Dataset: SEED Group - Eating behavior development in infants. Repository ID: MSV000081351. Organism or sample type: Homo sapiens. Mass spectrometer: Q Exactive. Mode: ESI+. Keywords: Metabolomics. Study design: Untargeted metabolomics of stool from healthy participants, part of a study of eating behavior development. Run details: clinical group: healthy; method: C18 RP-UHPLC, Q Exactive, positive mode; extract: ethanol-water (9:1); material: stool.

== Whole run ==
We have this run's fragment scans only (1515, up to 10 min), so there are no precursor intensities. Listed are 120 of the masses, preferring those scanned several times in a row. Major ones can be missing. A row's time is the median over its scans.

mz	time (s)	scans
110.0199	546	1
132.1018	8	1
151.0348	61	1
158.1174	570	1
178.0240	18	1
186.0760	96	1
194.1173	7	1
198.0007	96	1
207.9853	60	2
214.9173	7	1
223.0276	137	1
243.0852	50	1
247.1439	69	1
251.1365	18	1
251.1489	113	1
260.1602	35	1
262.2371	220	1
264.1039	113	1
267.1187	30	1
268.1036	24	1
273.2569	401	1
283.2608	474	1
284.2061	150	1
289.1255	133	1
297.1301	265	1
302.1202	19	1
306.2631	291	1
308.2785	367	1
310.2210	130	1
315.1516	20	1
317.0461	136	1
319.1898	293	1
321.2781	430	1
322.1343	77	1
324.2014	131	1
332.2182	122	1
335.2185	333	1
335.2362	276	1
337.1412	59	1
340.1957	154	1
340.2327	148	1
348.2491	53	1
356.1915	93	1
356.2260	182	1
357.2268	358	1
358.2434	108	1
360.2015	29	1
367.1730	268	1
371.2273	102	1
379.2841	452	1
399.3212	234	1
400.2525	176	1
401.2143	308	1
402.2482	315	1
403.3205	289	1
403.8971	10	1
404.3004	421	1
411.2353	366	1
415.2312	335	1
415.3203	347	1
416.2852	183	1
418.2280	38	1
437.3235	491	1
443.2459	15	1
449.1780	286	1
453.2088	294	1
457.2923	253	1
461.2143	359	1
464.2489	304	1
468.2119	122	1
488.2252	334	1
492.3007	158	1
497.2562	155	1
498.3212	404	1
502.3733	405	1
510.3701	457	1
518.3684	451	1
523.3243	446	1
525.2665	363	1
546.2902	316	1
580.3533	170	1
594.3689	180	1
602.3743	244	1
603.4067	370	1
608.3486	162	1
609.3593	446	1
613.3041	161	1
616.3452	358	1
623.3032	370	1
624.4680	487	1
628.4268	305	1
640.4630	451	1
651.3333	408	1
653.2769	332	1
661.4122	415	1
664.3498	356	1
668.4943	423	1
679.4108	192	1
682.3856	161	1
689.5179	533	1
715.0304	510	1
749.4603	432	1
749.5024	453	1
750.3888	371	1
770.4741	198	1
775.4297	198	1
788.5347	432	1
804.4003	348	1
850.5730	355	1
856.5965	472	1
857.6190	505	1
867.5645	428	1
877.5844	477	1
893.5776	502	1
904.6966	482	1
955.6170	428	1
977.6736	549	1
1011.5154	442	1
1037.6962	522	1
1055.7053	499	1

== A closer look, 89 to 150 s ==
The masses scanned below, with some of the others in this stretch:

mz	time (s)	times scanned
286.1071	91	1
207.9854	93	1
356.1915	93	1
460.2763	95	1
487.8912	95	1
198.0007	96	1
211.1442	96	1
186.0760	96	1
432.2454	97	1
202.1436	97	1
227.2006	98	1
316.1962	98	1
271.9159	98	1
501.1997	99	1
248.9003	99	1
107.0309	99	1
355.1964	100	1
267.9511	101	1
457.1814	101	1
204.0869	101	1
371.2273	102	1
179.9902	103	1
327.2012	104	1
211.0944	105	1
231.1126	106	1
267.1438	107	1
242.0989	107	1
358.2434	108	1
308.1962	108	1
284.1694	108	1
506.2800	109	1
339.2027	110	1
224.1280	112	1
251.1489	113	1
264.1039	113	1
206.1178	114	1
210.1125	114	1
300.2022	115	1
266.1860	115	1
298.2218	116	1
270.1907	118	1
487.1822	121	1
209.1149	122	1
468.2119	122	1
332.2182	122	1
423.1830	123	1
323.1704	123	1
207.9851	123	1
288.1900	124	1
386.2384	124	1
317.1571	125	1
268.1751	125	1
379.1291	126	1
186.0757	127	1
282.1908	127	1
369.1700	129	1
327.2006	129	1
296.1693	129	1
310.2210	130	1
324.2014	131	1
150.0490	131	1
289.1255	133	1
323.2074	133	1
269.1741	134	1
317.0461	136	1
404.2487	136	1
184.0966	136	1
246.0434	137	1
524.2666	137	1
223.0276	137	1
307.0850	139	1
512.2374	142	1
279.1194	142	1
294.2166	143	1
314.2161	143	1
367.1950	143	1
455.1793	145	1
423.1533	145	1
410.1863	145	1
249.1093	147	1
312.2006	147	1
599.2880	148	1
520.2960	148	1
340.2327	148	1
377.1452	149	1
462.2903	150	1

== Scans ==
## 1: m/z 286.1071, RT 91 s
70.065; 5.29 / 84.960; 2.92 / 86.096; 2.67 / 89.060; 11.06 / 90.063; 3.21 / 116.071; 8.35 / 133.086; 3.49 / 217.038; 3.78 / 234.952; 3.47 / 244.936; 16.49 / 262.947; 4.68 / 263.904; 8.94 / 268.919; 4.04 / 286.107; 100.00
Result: Small ions: 116.071 C5H10NO2+, 89.060 C4H9O2+, 86.096 C5H12N+, 70.065 C4H8N+. Possible markers: 89.060 (polyethylene glycol unit), 86.096 (leucine or isoleucine immonium), 70.065 (proline immonium).

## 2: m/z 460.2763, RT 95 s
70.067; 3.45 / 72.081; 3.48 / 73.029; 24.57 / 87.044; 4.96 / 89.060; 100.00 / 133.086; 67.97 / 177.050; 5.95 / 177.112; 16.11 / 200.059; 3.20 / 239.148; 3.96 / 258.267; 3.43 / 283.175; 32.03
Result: Ion C19H42NO11+, likely [M+NH4]+ of C19H38O11; structure open. Likely class: Carboxylic acids and derivatives.
Candidates for C19H38O11 [M+NH4]+, with the chance of each:
  O=COCCOCCOCCOCCOCCOCCOCCOCCOCCO (in silico), p=21%
  other, p=79%
Fragment ions:
  73.029 = C3H5O2+
  87.044 = C4H7O2+
  89.060 = C4H9O2+
  177.112 = C8H17O4+
  283.175 = C12H27O7+

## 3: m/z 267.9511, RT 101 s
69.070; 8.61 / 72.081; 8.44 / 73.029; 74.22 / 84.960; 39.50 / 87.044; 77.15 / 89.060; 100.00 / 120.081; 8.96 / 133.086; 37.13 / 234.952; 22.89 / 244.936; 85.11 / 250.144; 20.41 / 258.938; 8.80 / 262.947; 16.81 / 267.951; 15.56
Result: Likely inorganic or metal-containing ion. A better scan would help confirm this.

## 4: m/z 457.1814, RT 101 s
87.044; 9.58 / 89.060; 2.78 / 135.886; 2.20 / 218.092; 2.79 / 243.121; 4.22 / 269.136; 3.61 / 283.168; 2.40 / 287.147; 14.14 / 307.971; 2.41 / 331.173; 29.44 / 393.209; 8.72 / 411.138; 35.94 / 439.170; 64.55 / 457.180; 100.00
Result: Neutral losses: H2O to 439.170. Small ions: 87.044 C4H7O2+.

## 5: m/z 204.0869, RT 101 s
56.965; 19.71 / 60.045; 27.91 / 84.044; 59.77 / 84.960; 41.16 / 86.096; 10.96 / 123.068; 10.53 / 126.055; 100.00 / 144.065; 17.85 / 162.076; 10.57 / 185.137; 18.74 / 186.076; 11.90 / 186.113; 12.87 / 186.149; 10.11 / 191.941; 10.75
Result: Composition C8H14NO5+; not identified further.
Fragment ions:
  60.045 = C2H6NO+
  84.044 = C4H6NO+
  86.096 = C5H12N+
  123.068 = C7H9NO+•
  126.055 = C6H8NO2+
  144.065 = C6H10NO3+
  162.076 = C6H12NO4+
  186.076 = C8H12NO4+

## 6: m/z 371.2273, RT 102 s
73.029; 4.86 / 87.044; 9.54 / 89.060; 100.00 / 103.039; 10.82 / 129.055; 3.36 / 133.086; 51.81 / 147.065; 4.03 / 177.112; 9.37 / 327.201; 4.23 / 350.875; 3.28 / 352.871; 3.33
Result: [M+H]+ of C16H34O9, probably Octaethylene glycol, OCCOCCOCCOCCOCCOCCOCCOCCO. Likely class: Organooxygen compounds.
Candidates for C16H34O9 [M+H]+, with the chance of each:
  Octaethylene glycol, OCCOCCOCCOCCOCCOCCOCCOCCO, p=89%
  other, p=11%
Fragment ions:
  73.029 = C3H5O2+
  87.044 = C4H7O2+
  89.060 = C4H9O2+ from *CCOCCO
  103.039 = C4H7O3+
  147.065 = C6H11O4+
  177.112 = C8H17O4+ from *CCOCCOCCOCCO
  327.201 = C14H31O8+

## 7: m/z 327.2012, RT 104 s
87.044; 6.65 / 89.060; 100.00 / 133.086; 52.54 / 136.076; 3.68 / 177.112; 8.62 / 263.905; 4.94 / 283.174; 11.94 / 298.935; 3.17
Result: [M+H]+ of C14H30O8: heptaethylene glycol, OCCOCCOCCOCCOCCOCCOCCO. Likely class: Organooxygen compounds.
Candidates for C14H30O8 [M+H]+, with the chance of each:
  heptaethylene glycol, OCCOCCOCCOCCOCCOCCOCCO, p=98%
  other, p=2%
Fragment ions:
  87.044 = C4H7O2+
  89.060 = C4H9O2+ from *CCOCCO
  177.112 = C8H17O4+ from *CCOCCOCCOCCO
  283.174 = C12H27O7+

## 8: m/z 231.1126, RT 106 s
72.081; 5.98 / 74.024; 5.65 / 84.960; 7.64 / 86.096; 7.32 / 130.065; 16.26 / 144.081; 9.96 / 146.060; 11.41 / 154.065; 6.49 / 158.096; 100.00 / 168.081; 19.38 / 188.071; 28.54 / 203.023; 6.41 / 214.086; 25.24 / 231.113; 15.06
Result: Level 2: Tetrahydroharman-3-carboxylic acid | C13H14N2O2 | [M+H]+ | CC1NC(C(=O)O)Cc2c1[nH]c1ccccc21. Class: Alkaloids and derivatives > Harmala alkaloids.
Fragment ions:
  74.024 = C2H4NO2+
  130.065 = C9H8N+ indolylmethyl (quinolinium)
  144.081 = C10H10N+
  146.060 = C9H8NO+
  154.065 = C11H8N+
  158.096 = C11H12N+
  168.081 = C12H10N+
  188.071 = C11H10NO2+
  214.086 = C13H12NO2+
  231.113 = C13H15N2O2+ precursor

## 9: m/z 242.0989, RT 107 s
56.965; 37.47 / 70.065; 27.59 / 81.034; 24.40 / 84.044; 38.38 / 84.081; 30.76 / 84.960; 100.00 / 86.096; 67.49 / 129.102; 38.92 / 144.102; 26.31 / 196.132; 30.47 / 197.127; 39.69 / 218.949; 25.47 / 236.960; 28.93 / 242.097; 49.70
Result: Tentative composition C9H17NNaO5+. This ion alone may not settle the call.

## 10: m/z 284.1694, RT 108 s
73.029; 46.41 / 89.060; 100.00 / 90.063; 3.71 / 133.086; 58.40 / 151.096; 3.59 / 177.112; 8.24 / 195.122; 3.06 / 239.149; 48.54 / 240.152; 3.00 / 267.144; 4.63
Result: Ion C11H26NO7+, likely [M+NH4]+ of C11H22O7; structure open. Likely class: Carboxylic acids and derivatives.
Candidates for C11H22O7 [M+NH4]+, with the chance of each:
  O=COCCOCCOCCOCCOCCO (in silico), p=21%
  other, p=79%
Fragment ions:
  73.029 = C3H5O2+
  89.060 = C4H9O2+
  177.112 = C8H17O4+
  239.149 = C10H23O6+
  267.144 = C11H23O7+

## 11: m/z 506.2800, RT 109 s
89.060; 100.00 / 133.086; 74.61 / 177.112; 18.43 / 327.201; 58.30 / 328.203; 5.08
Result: Ion C20H44NO13+, likely [M+NH4]+ of C20H40O13; structure open. Likely class: Organooxygen compounds.
Candidates for C20H40O13 [M+NH4]+, with the chance of each:
  OCCOCCOCCOCCOCCOCCOCCOC1OC(CO)C(O)C(O)C1O (in silico), p=20%
  other, p=80%
Fragment ions:
  89.060 = C4H9O2+
  177.112 = C8H17O4+
  327.201 = C14H31O8+

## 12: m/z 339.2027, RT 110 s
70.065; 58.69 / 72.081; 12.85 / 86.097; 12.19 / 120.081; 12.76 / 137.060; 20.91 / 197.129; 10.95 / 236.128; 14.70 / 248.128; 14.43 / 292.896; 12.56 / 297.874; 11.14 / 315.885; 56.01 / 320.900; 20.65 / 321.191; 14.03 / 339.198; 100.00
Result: Small ions: 137.060 C8H9O2+, 120.081 C8H10N+, 86.097 C5H12N+, 72.081 C4H10N+, 70.065 C4H8N+. Possible markers: 120.081 (phenylalanine immonium), 86.097 (leucine or isoleucine immonium), 70.065 (proline immonium).

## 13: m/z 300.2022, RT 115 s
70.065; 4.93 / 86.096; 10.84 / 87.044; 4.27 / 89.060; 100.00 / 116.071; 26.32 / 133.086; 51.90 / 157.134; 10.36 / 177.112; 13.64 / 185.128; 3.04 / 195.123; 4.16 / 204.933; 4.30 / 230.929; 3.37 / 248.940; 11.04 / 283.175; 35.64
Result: Composition C12H30NO7+; not identified further. Likely class: Organooxygen compounds.
Fragment ions:
  87.044 = C4H7O2+
  89.060 = C4H9O2+
  195.123 = C8H19O5+
  283.175 = C12H27O7+

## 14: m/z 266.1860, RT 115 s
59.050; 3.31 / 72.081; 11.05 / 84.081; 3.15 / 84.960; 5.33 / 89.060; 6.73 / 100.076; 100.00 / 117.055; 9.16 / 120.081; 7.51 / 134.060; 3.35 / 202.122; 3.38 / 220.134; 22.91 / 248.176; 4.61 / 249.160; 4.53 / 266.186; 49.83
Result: Ion C14H24N3O2+, likely [M+NH4]+ of C14H20N2O2; structure open.
Fragment ions:
  72.081 = C4H10N+
  100.076 = C5H10NO+
  120.081 = C8H10N+
  220.134 = C13H18NO2+
  248.176 = C14H22N3O+
  249.160 = C14H21N2O2+
  266.186 = C14H24N3O2+ precursor

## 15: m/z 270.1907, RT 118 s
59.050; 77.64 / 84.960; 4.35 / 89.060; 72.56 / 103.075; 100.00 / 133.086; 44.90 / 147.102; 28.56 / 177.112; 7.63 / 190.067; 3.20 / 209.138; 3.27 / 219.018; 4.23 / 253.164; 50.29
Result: [M+NH4]+ of C11H24O6: 2,5,8,11,14-Pentaoxahexadecan-16-ol, COCCOCCOCCOCCOCCO.
Candidates for C11H24O6 [M+NH4]+, with the chance of each:
  2,5,8,11,14-Pentaoxahexadecan-16-ol, COCCOCCOCCOCCOCCO, p=91%
  other, p=9%
Fragment ions:
  59.050 = C3H7O+
  89.060 = C4H9O2+
  103.075 = C5H11O2+ from *CCOCCOC
  147.102 = C7H15O3+ from *CCOCCOCCOC
  177.112 = C8H17O4+
  253.164 = C11H25O6+

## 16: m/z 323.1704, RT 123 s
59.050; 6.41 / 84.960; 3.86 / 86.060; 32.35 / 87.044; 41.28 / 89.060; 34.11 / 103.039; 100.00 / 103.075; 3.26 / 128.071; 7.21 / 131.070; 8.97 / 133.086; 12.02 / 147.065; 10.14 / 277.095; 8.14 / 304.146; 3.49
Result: Composition C14H27O8+; not identified further.
Candidates for C14H26O8 [M+H]+, with the chance of each:
  1,4,7,10,13,16,19-heptaoxacyclohenicosan-2-one, O=C1COCCOCCOCCOCCOCCOCCO1, p=43%
  other, p=57%
Fragment ions:
  59.050 = C3H7O+
  87.044 = C4H7O2+
  89.060 = C4H9O2+
  103.039 = C4H7O3+
  131.070 = C6H11O3+
  147.065 = C6H11O4+

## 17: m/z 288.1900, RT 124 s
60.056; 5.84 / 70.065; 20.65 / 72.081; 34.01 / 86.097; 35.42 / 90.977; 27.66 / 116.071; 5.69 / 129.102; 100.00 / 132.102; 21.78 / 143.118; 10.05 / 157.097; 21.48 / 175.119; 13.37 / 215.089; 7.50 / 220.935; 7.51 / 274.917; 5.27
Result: Ion C13H26N3O4+, likely [M+H]+ of C13H25N3O4; structure open.
Candidates for C13H25N3O4 [M+H]+, with the chance of each:
  Gly-Ile-Val, CCC(C)C(NC(=O)CN)C(=O)NC(C(=O)O)C(C)C, p=7%
  Gly-Val-Ile, CCC(C)C(NC(=O)C(NC(=O)CN)C(C)C)C(=O)O, p=6%
  other, p=87%
Fragment ions:
  70.065 = C4H8N+
  72.081 = C4H10N+
  86.097 = C5H12N+
  116.071 = C5H10NO2+
  129.102 = C6H13N2O+
  132.102 = C6H14NO2+
  143.118 = C7H15N2O+
  157.097 = C7H13N2O2+

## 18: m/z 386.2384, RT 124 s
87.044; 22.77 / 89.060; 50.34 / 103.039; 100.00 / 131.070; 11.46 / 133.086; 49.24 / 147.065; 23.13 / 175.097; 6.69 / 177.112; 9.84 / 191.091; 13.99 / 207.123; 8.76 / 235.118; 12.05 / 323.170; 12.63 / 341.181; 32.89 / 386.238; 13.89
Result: Ion C16H36NO9+, likely [M+NH4]+ of C16H32O9; structure open.
Candidates for C16H32O9 [M+NH4]+, with the chance of each:
  CCOC(=O)COCCOCCOCCOCCOCCOCCO, p=14%
  other, p=86%
Fragment ions:
  87.044 = C4H7O2+
  89.060 = C4H9O2+
  103.039 = C4H7O3+
  131.070 = C6H11O3+
  147.065 = C6H11O4+
  175.097 = C8H15O4+
  177.112 = C8H17O4+
  191.091 = C8H15O5+
  207.123 = C9H19O5+
  323.170 = C14H27O8+
  341.181 = C14H29O9+
  386.238 = C16H36NO9+ precursor

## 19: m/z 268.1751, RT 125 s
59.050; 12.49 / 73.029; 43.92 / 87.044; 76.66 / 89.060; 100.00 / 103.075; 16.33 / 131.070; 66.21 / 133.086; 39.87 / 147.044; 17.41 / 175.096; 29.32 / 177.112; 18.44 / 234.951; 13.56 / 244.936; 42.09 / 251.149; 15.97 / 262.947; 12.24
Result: Ion C11H26NO6+, likely [M+NH4]+ of C11H22O6; structure open.
Candidates for C11H22O6 [M+NH4]+, with the chance of each:
  COCCOCCOCCOCCOCC=O, p=21%
  methyl 3-[2-[2-(2-methoxyethoxy)ethoxy]ethoxy]propanoate, COCCOCCOCCOCCC(=O)OC, p=14%
  other, p=65%
Fragment ions:
  59.050 = C3H7O+
  73.029 = C3H5O2+
  87.044 = C4H7O2+
  89.060 = C4H9O2+
  103.075 = C5H11O2+
  131.070 = C6H11O3+
  175.096 = C8H15O4+
  177.112 = C8H17O4+
  251.149 = C11H23O6+

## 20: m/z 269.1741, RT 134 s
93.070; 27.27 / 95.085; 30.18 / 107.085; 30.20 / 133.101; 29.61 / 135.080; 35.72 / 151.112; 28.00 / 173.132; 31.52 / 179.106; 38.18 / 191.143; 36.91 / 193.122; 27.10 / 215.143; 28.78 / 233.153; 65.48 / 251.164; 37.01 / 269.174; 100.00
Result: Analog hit: Verrucarol | CC1=CC2OC3CC(O)C(C)(C2(CO)CC1)C31CO1 | [M+H]+ | delta +2.0157 | +H2. Ion C15H25O4+, neutral C15H24O4. The formula is firmer than the structure.
Fragment ions:
  93.070 = C7H9+
  95.085 = C7H11+
  107.085 = C8H11+
  135.080 = C9H11O+
  173.132 = C13H17+
  191.143 = C13H19O+
  215.143 = C15H19O+
  233.153 = C15H21O2+
  251.164 = C15H23O3+
  269.174 = C15H25O4+ precursor

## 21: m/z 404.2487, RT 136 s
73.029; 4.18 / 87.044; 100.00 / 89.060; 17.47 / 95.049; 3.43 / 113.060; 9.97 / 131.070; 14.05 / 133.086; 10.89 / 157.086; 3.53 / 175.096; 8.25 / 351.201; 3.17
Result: Composition C16H38NO10+; not identified further. This ion alone may not settle the call.
Fragment ions:
  73.029 = C3H5O2+
  87.044 = C4H7O2+
  89.060 = C4H9O2+
  113.060 = C6H9O2+
  131.070 = C6H11O3+
  175.096 = C8H15O4+

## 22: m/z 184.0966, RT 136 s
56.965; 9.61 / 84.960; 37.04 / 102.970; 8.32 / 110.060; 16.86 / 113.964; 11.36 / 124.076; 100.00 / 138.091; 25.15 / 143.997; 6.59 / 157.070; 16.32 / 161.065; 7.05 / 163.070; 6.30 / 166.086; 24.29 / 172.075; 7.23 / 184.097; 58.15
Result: Composition C9H14NO3+; not identified further.
Fragment ions:
  110.060 = C6H8NO+
  124.076 = C7H10NO+
  138.091 = C8H12NO+
  166.086 = C9H12NO2+
  184.097 = C9H14NO3+ precursor

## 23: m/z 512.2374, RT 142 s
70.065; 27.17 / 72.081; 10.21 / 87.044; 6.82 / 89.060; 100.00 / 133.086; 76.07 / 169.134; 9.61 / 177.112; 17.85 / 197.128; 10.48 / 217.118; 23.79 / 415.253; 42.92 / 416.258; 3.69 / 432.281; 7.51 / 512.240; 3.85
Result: Composition C18H42NO13S+; not identified further.
Fragment ions:
  87.044 = C4H7O2+
  89.060 = C4H9O2+
  177.112 = C8H17O4+
  415.253 = C18H39O10+
  512.240 = C18H42NO13S+ precursor

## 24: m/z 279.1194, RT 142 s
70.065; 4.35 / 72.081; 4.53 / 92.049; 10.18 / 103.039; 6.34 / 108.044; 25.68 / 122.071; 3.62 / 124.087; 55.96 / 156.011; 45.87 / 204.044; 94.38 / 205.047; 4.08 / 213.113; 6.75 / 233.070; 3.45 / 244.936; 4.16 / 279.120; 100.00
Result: Small ions: 124.087 C6H10N3+, 103.039 C4H7O3+.

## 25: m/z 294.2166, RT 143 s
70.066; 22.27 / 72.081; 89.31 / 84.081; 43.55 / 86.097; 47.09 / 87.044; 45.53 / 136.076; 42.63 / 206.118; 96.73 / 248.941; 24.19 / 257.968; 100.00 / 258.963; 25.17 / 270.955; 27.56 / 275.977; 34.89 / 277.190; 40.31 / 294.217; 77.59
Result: Ion C16H28N3O2+, likely [M+H]+ of C16H27N3O2; structure open. A better scan would help confirm this.
Candidates for C16H27N3O2 [M+H]+, with the chance of each:
  NCCCCNCCCNC(=O)CCc1ccc(O)cc1 (in silico), p=15%
  NCCCNCCCCNC(=O)CCc1ccc(O)cc1 (in silico), p=4%
  other, p=81%
Fragment ions:
  70.066 = C4H8N+
  72.081 = C4H10N+
  84.081 = C5H10N+
  86.097 = C5H12N+
  87.044 = C4H7O2+
  136.076 = C8H10NO+
  206.118 = C12H16NO2+
  277.190 = C16H25N2O2+
  294.217 = C16H28N3O2+ precursor

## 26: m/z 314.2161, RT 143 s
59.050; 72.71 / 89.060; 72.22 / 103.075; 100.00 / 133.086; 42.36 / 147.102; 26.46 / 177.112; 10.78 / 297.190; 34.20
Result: [M+NH4]+ of C13H28O7, probably hexaethylene glycol monomethyl ether, COCCOCCOCCOCCOCCOCCO. Likely class: Organooxygen compounds.
Candidates for C13H28O7 [M+NH4]+, with the chance of each:
  hexaethylene glycol monomethyl ether, COCCOCCOCCOCCOCCOCCO, p=78%
  other, p=22%
Fragment ions:
  59.050 = C3H7O+
  89.060 = C4H9O2+
  103.075 = C5H11O2+ from *CCOCCOC
  147.102 = C7H15O3+ from *CCOCCOCCOC
  297.190 = C13H29O7+

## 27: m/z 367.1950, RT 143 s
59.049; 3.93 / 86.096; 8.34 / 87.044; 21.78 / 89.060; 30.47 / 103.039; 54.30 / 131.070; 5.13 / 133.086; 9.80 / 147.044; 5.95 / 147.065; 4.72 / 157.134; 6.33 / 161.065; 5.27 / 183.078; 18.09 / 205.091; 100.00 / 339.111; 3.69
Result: Composition C16H31O9+; not identified further. A better scan would help confirm this.

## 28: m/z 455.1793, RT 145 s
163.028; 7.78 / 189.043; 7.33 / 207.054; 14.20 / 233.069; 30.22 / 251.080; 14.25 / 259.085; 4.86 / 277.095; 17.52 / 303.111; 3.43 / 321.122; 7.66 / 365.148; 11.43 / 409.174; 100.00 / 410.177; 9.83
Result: Likely metal adduct ion.

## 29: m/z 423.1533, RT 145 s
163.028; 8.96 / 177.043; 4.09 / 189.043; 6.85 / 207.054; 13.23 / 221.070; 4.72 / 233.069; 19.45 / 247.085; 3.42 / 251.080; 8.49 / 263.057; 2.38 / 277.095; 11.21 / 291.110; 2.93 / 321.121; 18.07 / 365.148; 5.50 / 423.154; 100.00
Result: Likely metal adduct ion.

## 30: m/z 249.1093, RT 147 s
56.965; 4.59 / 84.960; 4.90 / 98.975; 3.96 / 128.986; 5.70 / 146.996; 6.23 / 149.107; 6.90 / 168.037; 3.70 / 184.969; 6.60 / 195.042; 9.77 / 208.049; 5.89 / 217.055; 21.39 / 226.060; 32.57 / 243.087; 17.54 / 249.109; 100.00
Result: Tentative composition C12H18NaO4+. This ion alone may not settle the call.

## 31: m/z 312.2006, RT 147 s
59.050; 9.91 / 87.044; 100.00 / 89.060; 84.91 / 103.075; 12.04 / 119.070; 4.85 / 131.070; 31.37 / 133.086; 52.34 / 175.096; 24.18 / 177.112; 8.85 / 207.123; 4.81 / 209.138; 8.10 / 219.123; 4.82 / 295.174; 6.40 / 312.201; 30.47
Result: Ion C13H30NO7+, likely [M+NH4]+ of C13H26O7; structure open.
Candidates for C13H26O7 [M+NH4]+, with the chance of each:
  COCCOCCOCCOCCOCCC(=O)OC, p=29%
  OCCOCCOCCOCCOCCOCC1CO1, p=4%
  COCCOCCOCCOCCOCCOCC=O, p=4%
  other, p=63%
Fragment ions:
  59.050 = C3H7O+
  87.044 = C4H7O2+
  89.060 = C4H9O2+
  103.075 = C5H11O2+
  119.070 = C5H11O3+
  131.070 = C6H11O3+
  177.112 = C8H17O4+
  207.123 = C9H19O5+
  209.138 = C9H21O5+
  219.123 = C10H19O5+
  295.174 = C13H27O7+
  312.201 = C13H30NO7+ precursor

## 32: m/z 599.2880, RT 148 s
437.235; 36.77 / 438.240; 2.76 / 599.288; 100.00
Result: Ion C24H48NaO15+, likely [M+Na]+ of C24H48O15; structure open. Likely class: Organooxygen compounds. This ion alone may not settle the call.
Fragment ions:
  437.235 = C18H38NaO10+
  599.288 = C24H48NaO15+ precursor

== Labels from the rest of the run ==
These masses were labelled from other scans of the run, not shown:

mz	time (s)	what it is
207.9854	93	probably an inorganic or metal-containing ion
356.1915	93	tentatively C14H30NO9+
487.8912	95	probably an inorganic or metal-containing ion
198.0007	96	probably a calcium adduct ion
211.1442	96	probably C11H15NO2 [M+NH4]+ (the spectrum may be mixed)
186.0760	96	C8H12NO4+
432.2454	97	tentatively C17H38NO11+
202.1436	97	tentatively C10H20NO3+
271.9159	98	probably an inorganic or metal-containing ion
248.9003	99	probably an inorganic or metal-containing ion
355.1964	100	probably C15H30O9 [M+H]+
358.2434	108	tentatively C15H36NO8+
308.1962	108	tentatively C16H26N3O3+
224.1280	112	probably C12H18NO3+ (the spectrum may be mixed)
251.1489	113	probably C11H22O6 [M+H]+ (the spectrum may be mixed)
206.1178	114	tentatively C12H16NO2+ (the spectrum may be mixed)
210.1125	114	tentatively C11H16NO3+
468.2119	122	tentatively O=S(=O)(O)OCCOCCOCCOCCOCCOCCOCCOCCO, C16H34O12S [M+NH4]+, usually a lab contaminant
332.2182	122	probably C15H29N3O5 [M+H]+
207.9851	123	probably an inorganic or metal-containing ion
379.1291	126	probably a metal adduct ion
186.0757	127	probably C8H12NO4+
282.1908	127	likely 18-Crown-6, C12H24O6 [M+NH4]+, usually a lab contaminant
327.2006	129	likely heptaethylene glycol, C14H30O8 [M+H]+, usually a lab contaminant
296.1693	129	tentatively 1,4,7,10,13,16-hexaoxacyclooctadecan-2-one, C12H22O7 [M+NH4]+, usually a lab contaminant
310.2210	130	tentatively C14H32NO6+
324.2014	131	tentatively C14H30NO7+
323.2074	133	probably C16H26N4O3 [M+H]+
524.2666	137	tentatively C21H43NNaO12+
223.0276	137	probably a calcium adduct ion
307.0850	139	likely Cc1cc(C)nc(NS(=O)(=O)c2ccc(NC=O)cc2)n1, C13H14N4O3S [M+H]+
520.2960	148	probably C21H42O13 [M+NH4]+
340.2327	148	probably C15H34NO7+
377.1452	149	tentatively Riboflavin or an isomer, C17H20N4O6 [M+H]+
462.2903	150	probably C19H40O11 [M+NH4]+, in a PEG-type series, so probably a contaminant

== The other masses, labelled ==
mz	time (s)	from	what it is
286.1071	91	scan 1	unlabelled
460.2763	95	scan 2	probably C19H38O11 [M+NH4]+
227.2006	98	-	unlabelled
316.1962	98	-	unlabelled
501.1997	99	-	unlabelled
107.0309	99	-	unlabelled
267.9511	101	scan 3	probably an inorganic or metal-containing ion
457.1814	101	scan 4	unlabelled
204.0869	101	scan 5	C8H14NO5+
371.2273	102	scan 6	likely Octaethylene glycol, C16H34O9 [M+H]+, usually a lab contaminant
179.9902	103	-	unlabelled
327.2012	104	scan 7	heptaethylene glycol, C14H30O8 [M+H]+, usually a lab contaminant
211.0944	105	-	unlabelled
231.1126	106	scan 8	putatively Tetrahydroharman-3-carboxylic acid, C13H14N2O2 [M+H]+
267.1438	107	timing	probably [M+H]+ of the molecule that gives 284.1694 (C11H22O7)
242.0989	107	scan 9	tentatively C9H17NNaO5+
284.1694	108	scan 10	probably C11H22O7 [M+NH4]+
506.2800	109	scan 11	probably C20H40O13 [M+NH4]+
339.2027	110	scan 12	unlabelled
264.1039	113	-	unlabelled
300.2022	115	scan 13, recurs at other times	C12H30NO7+ (perhaps background, or a peak's tail)
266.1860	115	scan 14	probably C14H20N2O2 [M+NH4]+
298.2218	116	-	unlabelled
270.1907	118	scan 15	2,5,8,11,14-Pentaoxahexadecan-16-ol, C11H24O6 [M+NH4]+, usually a lab contaminant
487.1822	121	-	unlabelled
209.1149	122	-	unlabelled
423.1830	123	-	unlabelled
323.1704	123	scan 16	C14H27O8+
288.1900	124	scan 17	probably C13H25N3O4 [M+H]+
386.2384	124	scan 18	probably C16H32O9 [M+NH4]+
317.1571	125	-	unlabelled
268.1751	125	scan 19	probably C11H22O6 [M+NH4]+
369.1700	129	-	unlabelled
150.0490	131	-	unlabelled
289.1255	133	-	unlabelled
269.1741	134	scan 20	probably C15H24O4 [M+H]+
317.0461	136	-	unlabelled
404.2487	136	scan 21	probably C16H38NO10+
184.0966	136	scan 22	C9H14NO3+
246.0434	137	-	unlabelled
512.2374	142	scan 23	C18H42NO13S+
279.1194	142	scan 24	unlabelled
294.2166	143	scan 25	probably C16H27N3O2 [M+H]+
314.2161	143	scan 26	likely hexaethylene glycol monomethyl ether, C13H28O7 [M+NH4]+, usually a lab contaminant
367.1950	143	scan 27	probably C16H31O9+
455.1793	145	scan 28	probably a metal adduct ion
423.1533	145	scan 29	probably a metal adduct ion
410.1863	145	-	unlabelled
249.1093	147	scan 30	tentatively C12H18NaO4+
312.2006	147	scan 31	probably C13H26O7 [M+NH4]+
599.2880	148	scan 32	probably C24H48O15 [M+Na]+, in a PEG-type series, so probably a contaminant

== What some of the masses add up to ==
- At 108 s, 2 masses probably come from one molecule, C11H22O7: 284.1694 [M+NH4]+ and 267.1438 [M+H]+.